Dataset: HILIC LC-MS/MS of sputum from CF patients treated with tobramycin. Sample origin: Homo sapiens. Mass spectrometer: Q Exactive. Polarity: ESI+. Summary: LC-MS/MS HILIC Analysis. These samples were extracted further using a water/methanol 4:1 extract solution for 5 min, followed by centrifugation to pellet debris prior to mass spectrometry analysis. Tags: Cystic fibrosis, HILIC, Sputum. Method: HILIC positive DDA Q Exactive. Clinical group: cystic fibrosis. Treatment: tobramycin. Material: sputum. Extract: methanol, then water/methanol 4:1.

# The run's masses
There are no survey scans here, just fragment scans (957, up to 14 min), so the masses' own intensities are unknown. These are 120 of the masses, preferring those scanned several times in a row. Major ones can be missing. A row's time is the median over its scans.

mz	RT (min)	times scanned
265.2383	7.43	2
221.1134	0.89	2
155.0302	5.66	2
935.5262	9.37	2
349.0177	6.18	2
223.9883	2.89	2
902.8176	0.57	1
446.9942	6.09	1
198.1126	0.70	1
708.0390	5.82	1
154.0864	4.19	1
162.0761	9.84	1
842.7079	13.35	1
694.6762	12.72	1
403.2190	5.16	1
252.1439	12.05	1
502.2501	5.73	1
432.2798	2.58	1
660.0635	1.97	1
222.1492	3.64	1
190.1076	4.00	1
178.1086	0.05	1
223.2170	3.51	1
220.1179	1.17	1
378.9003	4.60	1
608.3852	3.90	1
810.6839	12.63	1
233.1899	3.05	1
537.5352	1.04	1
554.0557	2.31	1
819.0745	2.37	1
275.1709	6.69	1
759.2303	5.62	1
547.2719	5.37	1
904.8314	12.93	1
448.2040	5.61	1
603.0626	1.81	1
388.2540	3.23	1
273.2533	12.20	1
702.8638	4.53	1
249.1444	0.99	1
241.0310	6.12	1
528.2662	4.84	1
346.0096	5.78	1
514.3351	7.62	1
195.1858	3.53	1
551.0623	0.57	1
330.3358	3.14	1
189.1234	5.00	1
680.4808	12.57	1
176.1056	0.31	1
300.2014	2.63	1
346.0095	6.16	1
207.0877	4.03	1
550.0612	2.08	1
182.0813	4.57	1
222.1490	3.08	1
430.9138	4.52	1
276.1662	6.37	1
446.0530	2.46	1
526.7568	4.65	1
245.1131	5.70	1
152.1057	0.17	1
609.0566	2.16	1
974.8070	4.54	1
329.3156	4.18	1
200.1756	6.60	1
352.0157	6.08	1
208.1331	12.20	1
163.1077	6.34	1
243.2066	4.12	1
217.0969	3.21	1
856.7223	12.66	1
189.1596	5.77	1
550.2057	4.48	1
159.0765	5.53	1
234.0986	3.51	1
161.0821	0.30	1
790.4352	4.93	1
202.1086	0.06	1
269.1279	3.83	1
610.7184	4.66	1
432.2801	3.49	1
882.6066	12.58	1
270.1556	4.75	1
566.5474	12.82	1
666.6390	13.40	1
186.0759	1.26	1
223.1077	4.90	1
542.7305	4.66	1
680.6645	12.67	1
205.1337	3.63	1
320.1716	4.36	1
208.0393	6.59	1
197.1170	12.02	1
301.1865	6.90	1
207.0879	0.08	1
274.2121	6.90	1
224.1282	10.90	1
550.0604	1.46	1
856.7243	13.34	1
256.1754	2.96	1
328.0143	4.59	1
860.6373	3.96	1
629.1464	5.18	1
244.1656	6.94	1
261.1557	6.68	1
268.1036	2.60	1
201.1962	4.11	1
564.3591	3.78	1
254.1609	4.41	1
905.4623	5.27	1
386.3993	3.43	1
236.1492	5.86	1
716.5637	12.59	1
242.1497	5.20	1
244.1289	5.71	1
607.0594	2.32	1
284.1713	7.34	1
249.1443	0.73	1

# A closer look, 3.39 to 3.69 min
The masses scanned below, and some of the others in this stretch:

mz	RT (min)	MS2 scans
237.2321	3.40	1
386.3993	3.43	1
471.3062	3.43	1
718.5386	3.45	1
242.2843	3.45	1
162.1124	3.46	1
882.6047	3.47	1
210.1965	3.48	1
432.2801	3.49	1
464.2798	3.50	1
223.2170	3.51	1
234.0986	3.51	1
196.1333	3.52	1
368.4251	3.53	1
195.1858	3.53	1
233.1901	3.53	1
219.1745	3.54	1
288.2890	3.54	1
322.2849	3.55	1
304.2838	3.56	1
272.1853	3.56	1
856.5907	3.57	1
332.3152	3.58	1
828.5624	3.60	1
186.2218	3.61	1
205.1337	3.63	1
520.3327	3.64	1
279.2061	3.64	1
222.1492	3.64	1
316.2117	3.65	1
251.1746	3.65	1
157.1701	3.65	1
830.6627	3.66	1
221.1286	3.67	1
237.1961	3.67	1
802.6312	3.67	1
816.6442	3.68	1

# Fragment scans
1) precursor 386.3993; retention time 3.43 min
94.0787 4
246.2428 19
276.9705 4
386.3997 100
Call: The ion is C24H52NO2+.
Ranked candidates for C24H52NO2 [M]+: didecyl-(2,3-dihydroxypropyl)-methylazanium, CCCCCCCCCC[N+](C)(CCCCCCCCCC)CC(O)CO (0.07) | didecyl-bis(2-hydroxyethyl)azanium, CCCCCCCCCC[N+](CCO)(CCO)CCCCCCCCCC (0.03) | not listed (0.90)
Peaks: 386.3997 precursor | 246.2428 C14H32NO2+

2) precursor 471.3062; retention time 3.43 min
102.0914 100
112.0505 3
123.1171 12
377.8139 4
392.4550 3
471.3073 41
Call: Likely formula C24H42N2O7 ([M+H]+, ion C24H43N2O7+). A better scan would help confirm this.
Peaks: 471.3073 precursor | 123.1171 C9H15+ | 102.0914 C5H12NO+

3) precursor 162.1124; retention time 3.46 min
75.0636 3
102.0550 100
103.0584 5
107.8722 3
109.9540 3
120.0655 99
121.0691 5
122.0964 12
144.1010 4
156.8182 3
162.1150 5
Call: The ion is C7H16NO3+.
Peaks: 120.0655 C4H10NO3+ | 102.0550 C4H8NO2+

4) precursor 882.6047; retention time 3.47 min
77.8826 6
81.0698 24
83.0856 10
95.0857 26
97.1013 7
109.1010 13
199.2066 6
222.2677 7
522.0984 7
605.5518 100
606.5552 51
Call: Lipid: PI 36:1 (C45H85O13P, [M+NH4]+). Sum composition; the individual chains are not resolved.
Peaks: 605.5518 C39H73O4+ | 199.2066 C13H27O+ | 109.1010 C8H13+ | 97.1013 C7H13+ | 95.0857 C7H11+ | 83.0856 C6H11+ | 81.0698 C6H9+

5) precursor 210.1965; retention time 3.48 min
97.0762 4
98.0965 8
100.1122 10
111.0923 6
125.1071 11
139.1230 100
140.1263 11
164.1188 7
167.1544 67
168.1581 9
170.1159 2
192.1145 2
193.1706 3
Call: The ion is C12H24N3+.
Peaks: 167.1544 C10H19N2+ | 139.1230 C8H15N2+ | 125.1071 C7H13N2+ | 111.0923 C6H11N2+ | 100.1122 C6H14N+ | 98.0965 C6H12N+

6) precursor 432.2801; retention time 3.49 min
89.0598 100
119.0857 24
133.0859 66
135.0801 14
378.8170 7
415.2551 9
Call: [M+NH4]+ of C18H38O10: Nonaethylene glycol, OCCOCCOCCOCCOCCOCCOCCOCCOCCO, or an isomer much like it. Class: Organooxygen compounds.
Ranked candidates for C18H38O10 [M+NH4]+: Nonaethylene glycol, OCCOCCOCCOCCOCCOCCOCCOCCOCCO (0.46) | not listed (0.54)
Peaks: 415.2551 C18H39O10+ | 135.0801 C9H11O+ | 133.0859 C6H13O3+ | 119.0857 C9H11+ | 89.0598 C4H9O2+

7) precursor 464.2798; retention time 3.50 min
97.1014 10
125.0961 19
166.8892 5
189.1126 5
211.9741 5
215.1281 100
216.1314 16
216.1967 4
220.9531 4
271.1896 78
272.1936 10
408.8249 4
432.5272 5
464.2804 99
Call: Fragments with one fitting formula: 125.0961 C8H13O+, 97.1014 C7H13+.

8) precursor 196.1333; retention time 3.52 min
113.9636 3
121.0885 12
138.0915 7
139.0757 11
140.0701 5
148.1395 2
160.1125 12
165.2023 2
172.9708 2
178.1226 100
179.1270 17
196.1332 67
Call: The ion is C11H18NO2+.
Peaks: 196.1332 precursor | 178.1226 C11H16NO+ | 160.1125 C11H14N+ | 140.0701 C7H10NO2+ | 139.0757 C8H11O2+ | 138.0915 C8H12NO+ | 121.0885 C8H11N+•

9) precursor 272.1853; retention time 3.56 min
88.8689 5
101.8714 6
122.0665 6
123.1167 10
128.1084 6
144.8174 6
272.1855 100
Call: Best ion formula, uncertain: C14H26NO4+. A better scan would help confirm this.

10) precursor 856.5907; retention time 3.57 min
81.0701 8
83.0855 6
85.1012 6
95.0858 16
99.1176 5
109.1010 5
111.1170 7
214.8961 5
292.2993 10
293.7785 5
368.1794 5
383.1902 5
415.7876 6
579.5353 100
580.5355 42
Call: Lipid: PI 34:0 (C43H83O13P, [M+NH4]+). Sum composition; the individual chains are not resolved.
Peaks: 579.5353 C37H71O4+ | 383.1902 C16H31O10+ | 292.2993 C20H38N+ | 111.1170 C8H15+ | 109.1010 C8H13+ | 99.1176 C7H15+ | 95.0858 C7H11+ | 85.1012 C6H13+ | 83.0855 C6H11+ | 81.0701 C6H9+

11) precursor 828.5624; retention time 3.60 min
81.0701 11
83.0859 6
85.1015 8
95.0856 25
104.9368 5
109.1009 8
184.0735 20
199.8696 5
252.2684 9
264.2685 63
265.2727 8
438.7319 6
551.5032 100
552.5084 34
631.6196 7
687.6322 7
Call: Formula only (level 4): ion C41H83NO13P+; adduct uncertain.
Peaks: 551.5032 C35H67O4+ | 264.2685 C18H34N+ | 252.2684 C17H34N+ | 184.0735 C5H15NO4P+ | 109.1009 C8H13+ | 95.0856 C7H11+ | 85.1015 C6H13+ | 83.0859 C6H11+ | 81.0701 C6H9+

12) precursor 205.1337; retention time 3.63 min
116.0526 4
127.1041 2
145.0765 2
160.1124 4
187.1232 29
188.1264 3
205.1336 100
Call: The ion is C12H17N2O+.
Peaks: 205.1336 precursor | 187.1232 C12H15N2+ | 160.1124 C11H14N+ | 145.0765 C9H9N2+

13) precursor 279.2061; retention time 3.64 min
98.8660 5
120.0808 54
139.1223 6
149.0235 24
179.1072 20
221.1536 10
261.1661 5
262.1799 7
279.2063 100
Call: Best ion formula, uncertain: C16H27N2O2+. A better scan would help confirm this.
Peaks: 279.2063 precursor | 262.1799 C16H24NO2+ | 221.1536 C14H21O2+ | 179.1072 C11H15O2+ | 139.1223 C8H15N2+ | 120.0808 C8H10N+

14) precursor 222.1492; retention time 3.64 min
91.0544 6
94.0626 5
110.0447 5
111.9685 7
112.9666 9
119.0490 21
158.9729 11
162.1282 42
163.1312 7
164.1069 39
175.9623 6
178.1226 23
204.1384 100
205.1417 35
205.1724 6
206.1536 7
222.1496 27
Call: The ion is C13H20NO2+.
Peaks: 222.1496 precursor | 204.1384 C13H18NO+ | 178.1226 C11H16NO+ | 164.1069 C10H14NO+ | 162.1282 C11H16N+ | 119.0490 C8H7O+ | 91.0544 C7H7+

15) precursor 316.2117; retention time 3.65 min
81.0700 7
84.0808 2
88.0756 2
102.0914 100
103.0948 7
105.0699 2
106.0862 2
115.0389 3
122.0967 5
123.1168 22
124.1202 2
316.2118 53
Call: Likely formula C16H29NO5 ([M+H]+, ion C16H30NO5+).
Ranked candidates for C16H29NO5 [M+H]+: COC(=O)CCC(=O)OCCN1C(C)(C)CC(O)CC1(C)C (0.11) | CC1(C)CC(OC(=O)CCCC(=O)O)CC(C)(C)N1CCO (in silico) (0.03) | COC(=O)CCC(=O)OC1CC(C)(C)N(CCO)C(C)(C)C1 (in silico) (0.03) | not listed (0.83)
Peaks: 316.2118 precursor | 123.1168 C9H15+ | 122.0967 C8H12N+ | 102.0914 C5H12NO+ | 81.0700 C6H9+

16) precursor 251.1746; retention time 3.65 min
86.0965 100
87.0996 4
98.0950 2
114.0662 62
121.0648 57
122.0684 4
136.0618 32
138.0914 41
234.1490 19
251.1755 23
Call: Likely formula C14H22N2O2 ([M+H]+, ion C14H23N2O2+).
Peaks: 251.1755 precursor | 234.1490 C14H20NO2+ | 138.0914 C8H12NO+ | 121.0648 C8H9O+ | 86.0965 C5H12N+

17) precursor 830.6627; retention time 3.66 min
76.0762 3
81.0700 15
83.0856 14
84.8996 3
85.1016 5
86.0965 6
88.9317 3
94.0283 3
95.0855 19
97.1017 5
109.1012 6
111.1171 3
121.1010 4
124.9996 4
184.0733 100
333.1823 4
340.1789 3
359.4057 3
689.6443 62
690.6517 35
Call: The ion is C47H93NO8P+. Class: Glycerophospholipids.
Peaks: 690.6517 C41H89NO4P+ | 689.6443 C45H85O4+ | 184.0733 C5H15NO4P+ | 109.1012 C8H13+ | 97.1017 C7H13+ | 95.0855 C7H11+ | 86.0965 C5H12N+ | 85.1016 C6H13+ | 83.0856 C6H11+ | 81.0700 C6H9+

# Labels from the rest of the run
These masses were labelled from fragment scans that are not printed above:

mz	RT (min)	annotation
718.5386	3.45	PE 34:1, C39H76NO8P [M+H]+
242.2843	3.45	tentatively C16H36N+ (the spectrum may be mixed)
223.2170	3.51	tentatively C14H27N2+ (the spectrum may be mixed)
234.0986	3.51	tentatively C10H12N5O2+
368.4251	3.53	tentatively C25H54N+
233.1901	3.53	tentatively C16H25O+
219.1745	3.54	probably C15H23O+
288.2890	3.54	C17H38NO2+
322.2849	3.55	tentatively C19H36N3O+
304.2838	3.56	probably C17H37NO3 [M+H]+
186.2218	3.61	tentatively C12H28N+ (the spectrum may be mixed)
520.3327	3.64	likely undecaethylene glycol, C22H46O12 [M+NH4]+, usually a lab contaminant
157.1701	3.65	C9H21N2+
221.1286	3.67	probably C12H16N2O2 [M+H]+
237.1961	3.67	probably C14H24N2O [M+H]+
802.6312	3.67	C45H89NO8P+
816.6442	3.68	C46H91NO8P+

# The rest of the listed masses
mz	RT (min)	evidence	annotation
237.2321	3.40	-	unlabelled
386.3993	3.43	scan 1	C24H52NO2+
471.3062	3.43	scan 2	probably C24H42N2O7 [M+H]+
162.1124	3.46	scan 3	C7H16NO3+
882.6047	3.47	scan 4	PI 36:1, C45H85O13P [M+NH4]+
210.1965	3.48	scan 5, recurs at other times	C12H24N3+ (perhaps background, or a peak's tail)
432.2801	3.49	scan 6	Nonaethylene glycol or an isomer, C18H38O10 [M+NH4]+, usually a lab contaminant
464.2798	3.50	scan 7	unlabelled
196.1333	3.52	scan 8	C11H18NO2+
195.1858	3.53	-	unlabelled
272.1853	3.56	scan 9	tentatively C14H26NO4+
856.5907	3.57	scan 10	PI 34:0, C43H83O13P [M+NH4]+
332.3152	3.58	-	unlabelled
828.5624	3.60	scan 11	C41H83NO13P+
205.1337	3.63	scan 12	C12H17N2O+
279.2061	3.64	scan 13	tentatively C16H27N2O2+
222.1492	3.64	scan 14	C13H20NO2+
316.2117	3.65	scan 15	probably C16H29NO5 [M+H]+
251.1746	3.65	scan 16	probably C14H22N2O2 [M+H]+
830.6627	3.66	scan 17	C47H93NO8P+